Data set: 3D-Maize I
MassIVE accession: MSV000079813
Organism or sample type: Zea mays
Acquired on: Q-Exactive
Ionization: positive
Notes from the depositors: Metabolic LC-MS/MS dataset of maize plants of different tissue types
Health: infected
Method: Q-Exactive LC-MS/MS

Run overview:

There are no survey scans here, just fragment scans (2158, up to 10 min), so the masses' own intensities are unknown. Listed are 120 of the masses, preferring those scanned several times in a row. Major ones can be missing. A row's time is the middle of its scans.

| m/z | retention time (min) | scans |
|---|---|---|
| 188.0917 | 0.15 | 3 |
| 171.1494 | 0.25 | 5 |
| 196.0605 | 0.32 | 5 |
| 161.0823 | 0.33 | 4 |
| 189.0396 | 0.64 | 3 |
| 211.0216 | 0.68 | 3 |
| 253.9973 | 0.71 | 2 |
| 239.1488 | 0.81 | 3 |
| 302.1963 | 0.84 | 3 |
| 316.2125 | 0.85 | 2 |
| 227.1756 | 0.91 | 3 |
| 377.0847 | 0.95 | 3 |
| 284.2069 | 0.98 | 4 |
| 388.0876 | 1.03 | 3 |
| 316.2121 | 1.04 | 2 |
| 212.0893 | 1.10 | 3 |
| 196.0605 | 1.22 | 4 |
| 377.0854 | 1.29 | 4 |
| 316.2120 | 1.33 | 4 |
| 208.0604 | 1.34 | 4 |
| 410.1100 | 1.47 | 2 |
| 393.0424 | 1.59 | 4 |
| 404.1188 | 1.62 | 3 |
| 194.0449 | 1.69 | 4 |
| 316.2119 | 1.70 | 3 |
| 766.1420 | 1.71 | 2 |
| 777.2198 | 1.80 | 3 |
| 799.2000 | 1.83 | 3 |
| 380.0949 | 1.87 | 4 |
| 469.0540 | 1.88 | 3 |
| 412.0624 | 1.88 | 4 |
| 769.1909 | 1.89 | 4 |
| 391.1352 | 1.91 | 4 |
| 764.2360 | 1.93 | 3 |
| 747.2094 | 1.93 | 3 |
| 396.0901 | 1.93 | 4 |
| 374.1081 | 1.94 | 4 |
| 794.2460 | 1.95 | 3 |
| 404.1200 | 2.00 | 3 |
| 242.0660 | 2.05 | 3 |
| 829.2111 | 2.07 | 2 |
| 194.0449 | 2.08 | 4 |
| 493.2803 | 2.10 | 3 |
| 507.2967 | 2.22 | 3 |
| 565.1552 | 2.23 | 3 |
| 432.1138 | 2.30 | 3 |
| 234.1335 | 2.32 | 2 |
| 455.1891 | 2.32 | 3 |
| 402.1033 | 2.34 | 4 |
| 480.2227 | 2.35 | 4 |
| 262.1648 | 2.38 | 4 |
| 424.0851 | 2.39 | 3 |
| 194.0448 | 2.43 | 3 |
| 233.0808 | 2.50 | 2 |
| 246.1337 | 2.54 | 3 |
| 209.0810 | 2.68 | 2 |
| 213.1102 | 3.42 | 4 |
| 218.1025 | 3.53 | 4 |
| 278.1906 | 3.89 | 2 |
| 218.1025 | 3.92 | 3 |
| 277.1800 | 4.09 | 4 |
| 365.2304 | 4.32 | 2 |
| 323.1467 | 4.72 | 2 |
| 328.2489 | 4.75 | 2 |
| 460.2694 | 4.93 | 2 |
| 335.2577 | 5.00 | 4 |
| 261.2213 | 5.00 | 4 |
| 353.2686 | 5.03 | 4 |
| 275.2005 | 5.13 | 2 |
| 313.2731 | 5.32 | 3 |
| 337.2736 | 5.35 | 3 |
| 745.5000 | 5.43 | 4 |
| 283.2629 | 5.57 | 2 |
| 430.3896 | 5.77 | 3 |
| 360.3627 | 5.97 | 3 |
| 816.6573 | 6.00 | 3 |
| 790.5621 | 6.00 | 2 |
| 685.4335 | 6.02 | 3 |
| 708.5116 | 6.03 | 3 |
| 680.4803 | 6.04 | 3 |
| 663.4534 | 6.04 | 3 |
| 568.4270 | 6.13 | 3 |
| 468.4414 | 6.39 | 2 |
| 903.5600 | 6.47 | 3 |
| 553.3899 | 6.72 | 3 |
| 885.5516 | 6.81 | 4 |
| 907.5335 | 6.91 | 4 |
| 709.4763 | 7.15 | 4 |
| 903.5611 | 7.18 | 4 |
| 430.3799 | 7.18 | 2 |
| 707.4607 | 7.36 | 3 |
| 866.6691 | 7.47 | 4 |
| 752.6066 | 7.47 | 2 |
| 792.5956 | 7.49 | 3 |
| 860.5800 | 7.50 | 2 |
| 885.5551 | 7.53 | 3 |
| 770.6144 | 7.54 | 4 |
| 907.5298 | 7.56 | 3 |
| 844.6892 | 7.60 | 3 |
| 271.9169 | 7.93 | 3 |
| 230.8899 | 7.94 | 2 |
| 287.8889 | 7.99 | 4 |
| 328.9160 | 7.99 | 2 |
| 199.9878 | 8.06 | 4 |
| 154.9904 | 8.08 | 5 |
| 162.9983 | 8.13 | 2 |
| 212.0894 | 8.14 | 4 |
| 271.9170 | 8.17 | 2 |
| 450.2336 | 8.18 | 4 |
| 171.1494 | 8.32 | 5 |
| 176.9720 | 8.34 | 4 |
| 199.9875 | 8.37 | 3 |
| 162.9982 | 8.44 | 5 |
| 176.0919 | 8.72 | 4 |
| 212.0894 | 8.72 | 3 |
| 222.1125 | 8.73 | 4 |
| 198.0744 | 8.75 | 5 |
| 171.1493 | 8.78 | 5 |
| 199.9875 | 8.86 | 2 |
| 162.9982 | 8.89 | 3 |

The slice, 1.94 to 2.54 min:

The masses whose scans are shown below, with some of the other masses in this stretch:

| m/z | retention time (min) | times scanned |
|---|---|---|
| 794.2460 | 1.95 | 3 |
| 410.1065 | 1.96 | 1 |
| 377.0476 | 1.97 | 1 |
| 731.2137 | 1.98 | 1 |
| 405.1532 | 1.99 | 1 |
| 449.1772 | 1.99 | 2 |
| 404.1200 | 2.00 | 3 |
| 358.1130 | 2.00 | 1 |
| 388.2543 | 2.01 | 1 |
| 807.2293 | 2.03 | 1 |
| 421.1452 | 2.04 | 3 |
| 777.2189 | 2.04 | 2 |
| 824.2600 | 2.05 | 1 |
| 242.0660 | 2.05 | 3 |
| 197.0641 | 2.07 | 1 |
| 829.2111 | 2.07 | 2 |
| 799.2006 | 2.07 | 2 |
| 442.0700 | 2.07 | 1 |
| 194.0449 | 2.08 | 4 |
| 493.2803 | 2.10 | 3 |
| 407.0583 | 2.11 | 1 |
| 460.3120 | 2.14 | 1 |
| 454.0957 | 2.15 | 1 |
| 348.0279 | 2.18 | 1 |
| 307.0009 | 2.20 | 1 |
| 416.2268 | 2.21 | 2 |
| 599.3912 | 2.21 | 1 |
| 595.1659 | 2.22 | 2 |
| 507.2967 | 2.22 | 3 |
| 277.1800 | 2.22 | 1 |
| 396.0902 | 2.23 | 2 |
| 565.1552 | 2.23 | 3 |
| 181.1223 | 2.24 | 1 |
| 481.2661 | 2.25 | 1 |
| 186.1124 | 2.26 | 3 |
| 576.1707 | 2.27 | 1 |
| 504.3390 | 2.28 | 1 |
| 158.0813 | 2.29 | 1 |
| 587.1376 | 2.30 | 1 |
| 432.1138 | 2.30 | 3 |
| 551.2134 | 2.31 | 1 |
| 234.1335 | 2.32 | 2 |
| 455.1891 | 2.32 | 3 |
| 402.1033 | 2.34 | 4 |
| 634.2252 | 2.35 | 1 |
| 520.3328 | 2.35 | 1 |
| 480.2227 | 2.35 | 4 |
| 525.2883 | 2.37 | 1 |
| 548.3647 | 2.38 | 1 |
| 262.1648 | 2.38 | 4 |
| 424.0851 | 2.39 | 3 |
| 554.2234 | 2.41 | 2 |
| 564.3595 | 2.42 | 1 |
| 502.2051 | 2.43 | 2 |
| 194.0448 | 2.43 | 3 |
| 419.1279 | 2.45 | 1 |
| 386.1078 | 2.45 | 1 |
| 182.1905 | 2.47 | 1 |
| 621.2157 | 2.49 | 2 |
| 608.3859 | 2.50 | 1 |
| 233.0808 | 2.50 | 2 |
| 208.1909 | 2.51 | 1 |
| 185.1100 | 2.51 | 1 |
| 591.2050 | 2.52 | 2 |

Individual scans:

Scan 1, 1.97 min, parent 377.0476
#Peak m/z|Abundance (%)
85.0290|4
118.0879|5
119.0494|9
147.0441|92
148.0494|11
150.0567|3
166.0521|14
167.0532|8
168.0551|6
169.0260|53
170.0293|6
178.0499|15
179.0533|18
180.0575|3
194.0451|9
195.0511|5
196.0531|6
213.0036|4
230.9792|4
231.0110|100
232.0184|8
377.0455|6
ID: Tentatively O=C(O)CC(O)(C(=O)O)C(OC(=O)C=Cc1ccc(O)cc1)C(=O)O (C15H14O10, [M+Na]+).
Annotated peaks:
  85.0290: C4H5O2+
  119.0494: C8H7O+
  147.0441: C9H7O2+
  169.0260: C9H6NaO2+
  231.0110: C6H8NaO8+ (C9H6O2 lost)
  377.0455: precursor
Structure candidates for C15H14O10 [M+Na]+, most likely first:
  O=C(O)CC(O)(C(=O)O)C(OC(=O)C=Cc1ccc(O)cc1)C(=O)O 0.58
  other 0.42

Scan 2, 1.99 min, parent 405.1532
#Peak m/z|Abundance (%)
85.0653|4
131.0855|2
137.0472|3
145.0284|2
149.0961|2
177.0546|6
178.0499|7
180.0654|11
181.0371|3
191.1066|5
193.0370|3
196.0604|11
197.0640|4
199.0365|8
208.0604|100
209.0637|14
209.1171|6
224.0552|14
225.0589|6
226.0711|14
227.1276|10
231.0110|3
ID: Best ion formula, uncertain: C16H25N2O10+.
Annotated peaks:
  85.0653: C5H9O+
  177.0546: C10H9O3+
  178.0499: C9H8NO3+
  180.0654: C9H10NO3+
  191.1066: C12H15O2+
  196.0604: C9H10NO4+
  208.0604: C10H10NO4+ (C6H15NO6 lost)
  209.1171: C12H17O3+ (C4H8N2O7 lost)
  224.0552: C10H10NO5+ (C6H15NO5 lost)
  226.0711: C10H12NO5+ (C6H13NO5 lost)
  227.1276: C12H19O4+ (C4H6N2O6 lost)
Structure candidates for C16H21NO10 [M+NH4]+, most likely first:
  COc1ccc2c(c1OC)OC(OC1OC(CO)C(O)C(O)C1O)C(=O)N2 0.38
  CON1C(=O)C(OC2OC(CO)C(O)C(O)C2O)Oc2cc(CO)ccc21 0.05
  other 0.57

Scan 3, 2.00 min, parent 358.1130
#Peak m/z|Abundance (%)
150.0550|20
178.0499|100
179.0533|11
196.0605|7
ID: [M+H]+ of C15H19NO9; probably HMBOA + O-Hex, COc1ccc2c(c1)OC(OC1OC(CO)C(O)C(O)C1O)C(=O)N2 or a near isomer.
Annotated peaks:
  150.0550: C8H8NO2+
  178.0499: C9H8NO3+ (C6H12O6 lost)
  196.0605: C9H10NO4+ (C6H10O5 lost)

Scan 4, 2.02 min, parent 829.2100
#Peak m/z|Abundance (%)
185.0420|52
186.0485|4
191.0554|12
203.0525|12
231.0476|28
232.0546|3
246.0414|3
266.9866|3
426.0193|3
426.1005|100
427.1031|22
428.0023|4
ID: Best ion formula, uncertain: C32H42N2NaO22+.
Annotated peaks:
  185.0420: C6H10NaO5+
  191.0554: C7H11O6+

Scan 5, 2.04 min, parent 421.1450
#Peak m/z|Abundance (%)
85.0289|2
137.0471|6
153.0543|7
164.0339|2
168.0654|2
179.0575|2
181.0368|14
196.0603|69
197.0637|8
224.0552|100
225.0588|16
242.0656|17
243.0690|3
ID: [M+NH4]+ of C16H21NO11; probably COc1ccc2c(c1OC)OC(OC1OC(CO)C(O)C(O)C1O)C(=O)N2O or a near isomer.
Annotated peaks:
  153.0543: C8H9O3+
  181.0368: C8H7NO4+•
  196.0603: C9H10NO4+
  224.0552: C10H10NO5+ (C6H15NO6 lost)
  242.0656: C10H12NO6+ (C6H13NO5 lost)

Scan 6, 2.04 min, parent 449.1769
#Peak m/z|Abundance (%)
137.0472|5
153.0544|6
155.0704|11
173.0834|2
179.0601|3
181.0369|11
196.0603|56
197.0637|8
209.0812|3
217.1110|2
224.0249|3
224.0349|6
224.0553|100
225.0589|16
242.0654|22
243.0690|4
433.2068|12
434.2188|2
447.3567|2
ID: Likely formula C18H25NO11 ([M+NH4]+, ion C18H29N2O11+).
Annotated peaks:
  153.0544: C8H9O3+
  155.0704: C8H11O3+
  181.0369: C8H7NO4+•
  196.0603: C9H10NO4+
  224.0553: C10H10NO5+
  242.0654: C10H12NO6+

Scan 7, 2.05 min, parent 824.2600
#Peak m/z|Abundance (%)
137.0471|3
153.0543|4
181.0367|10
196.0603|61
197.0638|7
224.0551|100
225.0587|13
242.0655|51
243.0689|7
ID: Likely formula C16H21NO11 ([2M+NH4]+, ion C32H46N3O22+). Another ion of the same compound would help confirm this.
Annotated peaks:
  153.0543: C8H9O3+
  181.0367: C8H7NO4+•
  196.0603: C9H10NO4+
  224.0551: C10H10NO5+
  242.0655: C10H12NO6+

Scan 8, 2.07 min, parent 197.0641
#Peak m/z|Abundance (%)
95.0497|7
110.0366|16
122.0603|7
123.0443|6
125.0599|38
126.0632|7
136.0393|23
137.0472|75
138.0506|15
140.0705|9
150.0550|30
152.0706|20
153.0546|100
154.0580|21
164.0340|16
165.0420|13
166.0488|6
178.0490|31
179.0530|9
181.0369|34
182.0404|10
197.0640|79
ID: Likely formula C9H9NO4 ([M+H]+, ion C9H10NO4+). The selected precursor is its M+1 isotope peak.

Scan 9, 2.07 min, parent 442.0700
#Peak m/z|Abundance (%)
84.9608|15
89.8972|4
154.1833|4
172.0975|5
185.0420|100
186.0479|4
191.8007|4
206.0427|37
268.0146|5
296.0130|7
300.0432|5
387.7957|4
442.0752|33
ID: Low-mass fragments fit 172.0975 C8H14NO3+. Formula candidates: C20H16N3O7S+, score 0.44.

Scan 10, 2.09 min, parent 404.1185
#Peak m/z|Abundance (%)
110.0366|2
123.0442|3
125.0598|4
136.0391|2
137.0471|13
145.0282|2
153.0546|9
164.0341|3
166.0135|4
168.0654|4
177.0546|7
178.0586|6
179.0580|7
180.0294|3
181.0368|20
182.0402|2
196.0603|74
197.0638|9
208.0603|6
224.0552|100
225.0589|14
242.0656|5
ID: Comes out with scan 7, and the two masses fit one molecule, C16H21NO11, as [2M+NH4]+ there and [M+H]+ here. [M+H]+ of C16H21NO11; a weak lead is COc1ccc2c(c1OC)OC(OC1OC(CO)C(O)C(O)C1O)C(=O)N2O or something close to it.
Annotated peaks:
  137.0471: C7H7NO2+•
  153.0546: C8H9O3+
  177.0546: C10H9O3+
  181.0368: C8H7NO4+•
  196.0603: C9H10NO4+
  208.0603: C10H10NO4+ (C6H12O7 lost)
  224.0552: C10H10NO5+ (C6H12O6 lost)
  242.0656: C10H12NO6+ (C6H10O5 lost)

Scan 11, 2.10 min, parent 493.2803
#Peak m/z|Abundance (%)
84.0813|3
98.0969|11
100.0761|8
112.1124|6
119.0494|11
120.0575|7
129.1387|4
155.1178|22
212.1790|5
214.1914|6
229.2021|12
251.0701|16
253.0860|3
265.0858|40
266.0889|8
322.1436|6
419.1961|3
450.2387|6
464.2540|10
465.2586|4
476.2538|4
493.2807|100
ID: [M+H]+ of C28H36N4O4; a weak lead is O=C1C2c3cc(ccc3OC2c2ccc(O)cc2)C2CC(O)=NCCCN1CCCCNCCCN2 or something close to it. Class: 2-arylbenzofuran flavonoids.
Annotated peaks:
  84.0813: C5H10N+
  98.0969: C6H12N+
  100.0761: C5H10NO+
  112.1124: C7H14N+
  119.0494: C8H7O+
  120.0575: C8H8O+•
  129.1387: C7H17N2+
  155.1178: C8H15N2O+
  214.1914: C11H24N3O+
  229.2021: C11H25N4O+
  251.0701: C16H11O3+
  253.0860: C16H13O3+
  265.0858: C17H13O3+
  322.1436: C20H20NO3+ (C8H17N3O lost)
  419.1961: C25H27N2O4+ (C3H10N2 lost)
  450.2387: C26H32N3O4+ (C2H5N lost)
  464.2540: C27H34N3O4+ (CH3N lost)
  476.2538: C28H34N3O4+ (NH3 lost)
  493.2807: precursor
Structure candidates for C28H36N4O4 [M+H]+, most likely first:
  O=C1C2c3cc(ccc3OC2c2ccc(O)cc2)C2CC(O)=NCCCN1CCCCNCCCN2 0.35
  O=C1CC2NCCCNCCCCN(CCCN1)C(=O)C=Cc1ccc(O)c(c1)Oc1ccc2cc1 0.12
  O=C1CC2NCCCNCCCCN(CCCN1)C(=O)C1c3c(cccc32)OC1c1ccc(O)cc1 0.11
  O=C1CC2NCCCCNCCCN(CCCN1)C(=O)C1c3cc2ccc3OC1c1ccc(O)cc1 0.06
  other 0.36

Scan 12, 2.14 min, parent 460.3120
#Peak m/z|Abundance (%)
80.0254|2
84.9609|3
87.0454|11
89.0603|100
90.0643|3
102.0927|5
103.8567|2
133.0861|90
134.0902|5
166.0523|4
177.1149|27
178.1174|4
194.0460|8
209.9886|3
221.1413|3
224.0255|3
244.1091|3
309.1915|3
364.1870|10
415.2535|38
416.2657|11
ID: Best ion formula, uncertain: C20H46NO10+.
Annotated peaks:
  89.0603: C4H9O2+
  133.0861: C6H13O3+
  177.1149: C11H15NO+•
  415.2535: C18H39O10+ (C2H7N lost)

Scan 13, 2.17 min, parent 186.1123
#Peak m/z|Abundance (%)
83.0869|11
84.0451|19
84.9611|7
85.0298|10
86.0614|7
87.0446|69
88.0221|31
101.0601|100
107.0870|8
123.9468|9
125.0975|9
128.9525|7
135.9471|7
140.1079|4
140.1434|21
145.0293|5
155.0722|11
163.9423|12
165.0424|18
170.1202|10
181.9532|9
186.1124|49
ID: Best ion formula, uncertain: C9H16NO3+.
Annotated peaks:
  84.0451: C4H6NO+ (C5H10O2 lost)
  87.0446: C4H7O2+ (C5H9NO lost)
  101.0601: C5H9O2+ (C4H7NO lost)
  140.1079: C8H14NO+ (CH2O2 lost)
  186.1124: precursor

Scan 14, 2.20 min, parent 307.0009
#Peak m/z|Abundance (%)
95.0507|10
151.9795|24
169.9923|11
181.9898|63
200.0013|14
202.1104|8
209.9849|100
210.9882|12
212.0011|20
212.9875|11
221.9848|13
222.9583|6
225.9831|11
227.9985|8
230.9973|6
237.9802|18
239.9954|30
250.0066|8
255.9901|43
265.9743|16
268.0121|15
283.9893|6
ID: Likely iron adduct ion: FeC11H11N2O5+.

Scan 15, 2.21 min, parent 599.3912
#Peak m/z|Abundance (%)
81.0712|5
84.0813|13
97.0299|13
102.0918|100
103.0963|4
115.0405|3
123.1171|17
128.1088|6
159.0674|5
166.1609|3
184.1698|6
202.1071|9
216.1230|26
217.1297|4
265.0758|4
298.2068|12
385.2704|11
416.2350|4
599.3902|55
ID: Low-mass fragments fit 123.1171 C9H15+, 102.0918 C5H12NO+, 84.0813 C5H10N+.

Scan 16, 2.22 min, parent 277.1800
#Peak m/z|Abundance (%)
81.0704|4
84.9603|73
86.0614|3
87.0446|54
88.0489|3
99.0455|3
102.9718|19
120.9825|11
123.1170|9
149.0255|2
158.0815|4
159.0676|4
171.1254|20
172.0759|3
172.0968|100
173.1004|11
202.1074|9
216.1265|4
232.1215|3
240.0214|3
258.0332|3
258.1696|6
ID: Best ion formula, uncertain: C17H25O3+. The call may need more than this one scan. Much of the strong signal is not assigned to this ion.

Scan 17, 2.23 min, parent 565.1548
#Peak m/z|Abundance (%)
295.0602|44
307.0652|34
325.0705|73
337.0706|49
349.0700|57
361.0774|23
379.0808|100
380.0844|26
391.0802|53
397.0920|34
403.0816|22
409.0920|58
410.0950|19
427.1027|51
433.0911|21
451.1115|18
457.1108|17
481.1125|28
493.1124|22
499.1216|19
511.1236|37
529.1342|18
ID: [M+H]+ of Isoschaftoside (C26H28O14); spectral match. O1C(CO)C(O)C(O)C(O)C1c1c(O)c(C2OCC(O)C(O)C2O)c(O)c2c(=O)cc(-c3ccc(O)cc3)oc12.
Annotated peaks:
  295.0602: C17H11O5+
  307.0652: C11H15O10+
  325.0705: C18H13O6+
  337.0706: C19H13O6+
  397.0920: C21H17O8+ (C5H12O6 lost)
  403.0816: C23H15O7+
  427.1027: C22H19O9+ (C4H10O5 lost)
  433.0911: C24H17O8+
  481.1125: C25H21O10+
  493.1124: C26H21O10+
  511.1236: C26H23O11+ (3 H2O lost)
  529.1342: C26H25O12+ (2 H2O lost)

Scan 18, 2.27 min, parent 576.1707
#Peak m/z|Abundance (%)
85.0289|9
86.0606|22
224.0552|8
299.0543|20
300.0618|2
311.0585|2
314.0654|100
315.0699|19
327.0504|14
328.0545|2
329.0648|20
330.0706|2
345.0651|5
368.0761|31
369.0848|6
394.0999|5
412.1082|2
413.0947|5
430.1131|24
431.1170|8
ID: Neutral losses: C6H10O4 to 430.1131. Low-mass fragments fit 86.0606 C4H8NO+, 85.0289 C4H5O2+.

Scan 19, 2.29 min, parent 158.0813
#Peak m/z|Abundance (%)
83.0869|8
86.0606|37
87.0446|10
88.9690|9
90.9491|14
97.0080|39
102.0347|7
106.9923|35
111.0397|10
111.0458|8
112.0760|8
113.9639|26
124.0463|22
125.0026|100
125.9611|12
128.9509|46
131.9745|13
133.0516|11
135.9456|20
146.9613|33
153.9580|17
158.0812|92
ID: The ion is C7H12NO3+. Another ion of the same compound would help confirm this. Much of the strong signal is not assigned to this ion.

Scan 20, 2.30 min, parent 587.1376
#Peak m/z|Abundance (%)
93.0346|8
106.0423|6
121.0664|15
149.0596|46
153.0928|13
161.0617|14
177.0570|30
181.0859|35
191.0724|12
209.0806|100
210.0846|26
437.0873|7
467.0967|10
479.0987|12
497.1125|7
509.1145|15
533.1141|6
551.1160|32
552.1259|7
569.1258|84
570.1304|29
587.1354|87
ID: Elutes with scan 17, and together they fit one molecule, C26H28O14, as [M+H]+ there and [M+Na]+ here. So this ion is probably C26H28NaO14+.
Annotated peaks:
  93.0346: C6H5O+
  149.0596: C9H9O2+
  181.0859: C10H13O3+
  209.0806: C11H13O4+
  479.0987: C25H19O10+
  569.1258: C26H26NaO13+ (H2O lost)
  587.1354: precursor

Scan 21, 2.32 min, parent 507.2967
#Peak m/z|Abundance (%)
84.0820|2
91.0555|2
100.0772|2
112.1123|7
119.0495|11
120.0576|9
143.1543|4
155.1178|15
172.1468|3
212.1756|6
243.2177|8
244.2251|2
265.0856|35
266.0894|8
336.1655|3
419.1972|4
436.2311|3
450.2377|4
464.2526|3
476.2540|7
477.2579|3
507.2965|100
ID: Neutral losses: CH5N to 476.2540. Low-mass fragments fit 143.1543 C8H19N2+, 112.1123 C7H14N+.

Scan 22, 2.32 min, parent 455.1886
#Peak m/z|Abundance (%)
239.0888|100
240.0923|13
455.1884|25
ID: Likely metal adduct ion.

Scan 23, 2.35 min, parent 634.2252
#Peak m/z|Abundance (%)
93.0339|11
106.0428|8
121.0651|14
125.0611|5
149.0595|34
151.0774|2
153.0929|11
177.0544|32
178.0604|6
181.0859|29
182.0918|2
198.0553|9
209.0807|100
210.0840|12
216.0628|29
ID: Low-mass fragments fit 121.0651 C8H9O+, 93.0339 C6H5O+.

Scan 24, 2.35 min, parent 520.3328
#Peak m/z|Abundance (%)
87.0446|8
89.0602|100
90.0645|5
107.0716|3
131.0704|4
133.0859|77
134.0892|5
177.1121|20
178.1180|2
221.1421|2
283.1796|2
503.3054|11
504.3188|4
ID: [M+NH4]+, C22H46O12, OCCOCCOCCOCCOCCOCCOCCOCCOCCOCCOCCO, undecaethylene glycol [level 2].
Annotated peaks:
  87.0446: C4H7O2+
  89.0602: C4H9O2+
  131.0704: C6H11O3+
  133.0859: C6H13O3+
  177.1121: C8H17O4+
  503.3054: C22H47O12+ (NH3 lost)

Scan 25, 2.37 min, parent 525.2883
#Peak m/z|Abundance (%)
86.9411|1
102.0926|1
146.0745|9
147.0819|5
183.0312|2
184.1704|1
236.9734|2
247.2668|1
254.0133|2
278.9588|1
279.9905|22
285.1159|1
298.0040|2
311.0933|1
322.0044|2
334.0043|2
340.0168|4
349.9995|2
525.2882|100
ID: Elutes with scan 24, and the two masses fit one molecule, C22H46O12, as [M+NH4]+ there and [M+Na]+ here. So this ion is probably C22H46NaO12+.

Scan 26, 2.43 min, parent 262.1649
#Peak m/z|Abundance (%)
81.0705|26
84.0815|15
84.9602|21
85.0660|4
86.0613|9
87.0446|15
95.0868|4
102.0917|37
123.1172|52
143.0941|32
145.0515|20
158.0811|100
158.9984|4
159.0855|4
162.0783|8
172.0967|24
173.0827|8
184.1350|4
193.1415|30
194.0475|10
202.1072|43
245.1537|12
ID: Best ion formula, uncertain: C12H24NO5+.
Annotated peaks:
  81.0705: C6H9+ (C6H15NO5 lost)
  84.0815: C5H10N+ (C7H14O5 lost)
  87.0446: C4H7O2+ (C8H17NO3 lost)
  102.0917: C5H12NO+ (C7H12O4 lost)
  123.1172: C9H15+ (C3H9NO5 lost)
  158.0811: C7H12NO3+ (C5H12O2 lost)
  172.0967: C8H14NO3+ (C4H10O2 lost)
  202.1072: C9H16NO4+ (C3H8O lost)

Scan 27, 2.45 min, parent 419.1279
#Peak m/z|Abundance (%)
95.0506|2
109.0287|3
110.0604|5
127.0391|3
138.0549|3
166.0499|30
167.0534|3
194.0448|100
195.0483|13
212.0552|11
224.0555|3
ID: Best ion formula, uncertain: C16H23N2O11+.
Annotated peaks:
  110.0604: C6H8NO+
  166.0499: C8H8NO3+
  194.0448: C9H8NO4+
  212.0552: C9H10NO5+

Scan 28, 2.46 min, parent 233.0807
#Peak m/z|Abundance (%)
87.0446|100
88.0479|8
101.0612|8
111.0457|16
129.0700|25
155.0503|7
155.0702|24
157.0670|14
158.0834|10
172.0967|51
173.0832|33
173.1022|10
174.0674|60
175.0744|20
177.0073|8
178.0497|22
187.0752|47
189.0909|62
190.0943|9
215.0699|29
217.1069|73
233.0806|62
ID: Likely formula C13H12O4 ([M+H]+, ion C13H13O4+).
Annotated peaks:
  87.0446: C4H7O2+ (C9H6O2 lost)
  129.0700: C10H9+ (C3H4O4 lost)
  155.0503: C11H7O+ (C2H6O3 lost)
  174.0674: C11H10O2+•
  187.0752: C12H11O2+ (CH2O2 lost)
  189.0909: C12H13O2+ (CO2 lost)
  215.0699: C13H11O3+ (H2O lost)
  233.0806: precursor

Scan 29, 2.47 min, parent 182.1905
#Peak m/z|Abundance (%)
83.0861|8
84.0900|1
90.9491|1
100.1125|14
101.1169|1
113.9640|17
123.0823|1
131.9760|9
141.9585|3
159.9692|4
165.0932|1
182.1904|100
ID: The ion is C12H24N+.

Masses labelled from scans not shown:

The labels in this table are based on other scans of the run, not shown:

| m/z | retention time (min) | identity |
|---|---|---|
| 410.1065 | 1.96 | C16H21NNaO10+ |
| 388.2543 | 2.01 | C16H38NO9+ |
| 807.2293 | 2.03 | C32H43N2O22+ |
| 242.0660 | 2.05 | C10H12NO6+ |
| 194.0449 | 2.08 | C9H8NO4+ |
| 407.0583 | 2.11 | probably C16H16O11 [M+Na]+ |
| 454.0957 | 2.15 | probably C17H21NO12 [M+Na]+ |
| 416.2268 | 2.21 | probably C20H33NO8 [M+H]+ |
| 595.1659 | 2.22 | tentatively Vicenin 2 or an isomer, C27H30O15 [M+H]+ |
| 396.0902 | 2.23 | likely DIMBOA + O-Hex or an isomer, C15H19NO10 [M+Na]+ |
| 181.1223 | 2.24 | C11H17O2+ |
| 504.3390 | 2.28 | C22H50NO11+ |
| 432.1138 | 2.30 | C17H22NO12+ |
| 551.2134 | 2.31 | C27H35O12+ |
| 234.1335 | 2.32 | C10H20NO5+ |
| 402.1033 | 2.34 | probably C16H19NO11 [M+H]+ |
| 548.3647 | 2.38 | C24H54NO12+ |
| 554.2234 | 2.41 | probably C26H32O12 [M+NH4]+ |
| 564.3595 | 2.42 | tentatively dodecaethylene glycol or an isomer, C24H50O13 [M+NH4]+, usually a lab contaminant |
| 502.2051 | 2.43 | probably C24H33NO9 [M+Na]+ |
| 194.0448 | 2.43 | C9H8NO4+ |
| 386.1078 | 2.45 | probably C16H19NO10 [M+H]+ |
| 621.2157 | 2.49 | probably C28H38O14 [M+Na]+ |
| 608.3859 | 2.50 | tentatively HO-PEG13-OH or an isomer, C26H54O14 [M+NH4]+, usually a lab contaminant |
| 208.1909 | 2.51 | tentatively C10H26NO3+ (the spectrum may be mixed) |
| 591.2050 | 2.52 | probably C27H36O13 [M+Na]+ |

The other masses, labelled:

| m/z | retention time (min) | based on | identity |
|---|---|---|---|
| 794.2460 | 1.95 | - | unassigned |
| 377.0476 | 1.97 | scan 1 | tentatively O=C(O)CC(O)(C(=O)O)C(OC(=O)C=Cc1ccc(O)cc1)C(=O)O, C15H14O10 [M+Na]+ |
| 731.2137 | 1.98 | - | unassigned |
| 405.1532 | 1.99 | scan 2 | tentatively C16H25N2O10+ |
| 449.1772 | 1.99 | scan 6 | probably C18H25NO11 [M+NH4]+ |
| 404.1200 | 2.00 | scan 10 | tentatively COc1ccc2c(c1OC)OC(OC1OC(CO)C(O)C(O)C1O)C(=O)N2O or an isomer, C16H21NO11 [M+H]+ |
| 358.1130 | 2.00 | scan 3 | likely HMBOA + O-Hex or an isomer, C15H19NO9 [M+H]+ |
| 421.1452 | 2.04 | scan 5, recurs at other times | likely COc1ccc2c(c1OC)OC(OC1OC(CO)C(O)C(O)C1O)C(=O)N2O or an isomer, C16H21NO11 [M+NH4]+ (perhaps background, or a peak's tail) |
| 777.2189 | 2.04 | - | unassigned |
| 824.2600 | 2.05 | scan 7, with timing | probably [2M+NH4]+ of the molecule that gives 404.1200 (C16H21NO11) |
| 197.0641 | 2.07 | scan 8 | perhaps an isotope peak of C9H10NO4+ |
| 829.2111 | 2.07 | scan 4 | tentatively C32H42N2NaO22+ |
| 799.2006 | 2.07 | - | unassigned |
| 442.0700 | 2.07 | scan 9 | unassigned |
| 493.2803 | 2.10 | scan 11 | tentatively O=C1C2c3cc(ccc3OC2c2ccc(O)cc2)C2CC(O)=NCCCN1CCCCNCCCN2 or an isomer, C28H36N4O4 [M+H]+ |
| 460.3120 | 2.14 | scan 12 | tentatively C20H46NO10+ |
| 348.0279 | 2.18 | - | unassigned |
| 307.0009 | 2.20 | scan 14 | probably an iron adduct ion |
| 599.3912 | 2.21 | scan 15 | unassigned |
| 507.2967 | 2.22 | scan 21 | unassigned |
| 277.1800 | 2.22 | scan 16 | tentatively C17H25O3+ (the spectrum may be mixed) |
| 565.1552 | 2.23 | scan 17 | putatively Isoschaftoside, C26H28O14 [M+H]+ |
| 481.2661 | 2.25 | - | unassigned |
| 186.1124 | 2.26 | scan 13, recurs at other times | tentatively C9H16NO3+ (perhaps background, or a peak's tail) |
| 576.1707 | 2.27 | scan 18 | unassigned |
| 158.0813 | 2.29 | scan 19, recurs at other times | probably C7H12NO3+ (the spectrum may be mixed) (perhaps background, or a peak's tail) |
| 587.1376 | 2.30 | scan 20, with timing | probably [M+Na]+ of the molecule that gives 565.1552 (putatively Isoschaftoside) |
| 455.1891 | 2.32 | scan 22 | probably a metal adduct ion |
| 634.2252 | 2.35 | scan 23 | unassigned |
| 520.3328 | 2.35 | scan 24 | putatively undecaethylene glycol, C22H46O12 [M+NH4]+, usually a lab contaminant |
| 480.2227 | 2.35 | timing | probably [M+H]+ of the molecule that gives 502.2051 (C24H33NO9) |
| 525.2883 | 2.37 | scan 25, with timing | probably [M+Na]+ of the molecule that gives 520.3328 (putatively undecaethylene glycol), usually a lab contaminant |
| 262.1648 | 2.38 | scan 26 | tentatively C12H24NO5+ |
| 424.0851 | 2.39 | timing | probably [M+Na]+ of the molecule that gives 402.1033 (C16H19NO11) |
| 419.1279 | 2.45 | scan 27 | tentatively C16H23N2O11+ |
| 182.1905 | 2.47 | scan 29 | probably C12H24N+ |
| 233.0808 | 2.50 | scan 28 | probably C13H12O4 [M+H]+ |
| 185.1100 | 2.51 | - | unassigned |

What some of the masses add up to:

- At 2.00 min, 2 masses probably come from one molecule, tentatively COc1ccc2c(c1OC)OC(OC1OC(CO)C(O)C(O)C1O)C(=O)N2O or an isomer (C16H21NO11): 404.1200 [M+H]+ and 824.2600 [2M+NH4]+.
- At 2.23 min, 2 masses probably come from one molecule, putatively Isoschaftoside (C26H28O14): 565.1552 [M+H]+ and 587.1376 [M+Na]+.
- At 2.34 min, 2 masses probably come from one molecule, C16H19NO11: 402.1033 [M+H]+ and 424.0851 [M+Na]+.
- At 2.35 min, 2 masses probably come from one molecule, putatively undecaethylene glycol (C22H46O12), usually a lab contaminant: 520.3328 [M+NH4]+ and 525.2883 [M+Na]+.
- At 2.43 min, 2 masses probably come from one molecule, C24H33NO9: 502.2051 [M+Na]+ and 480.2227 [M+H]+.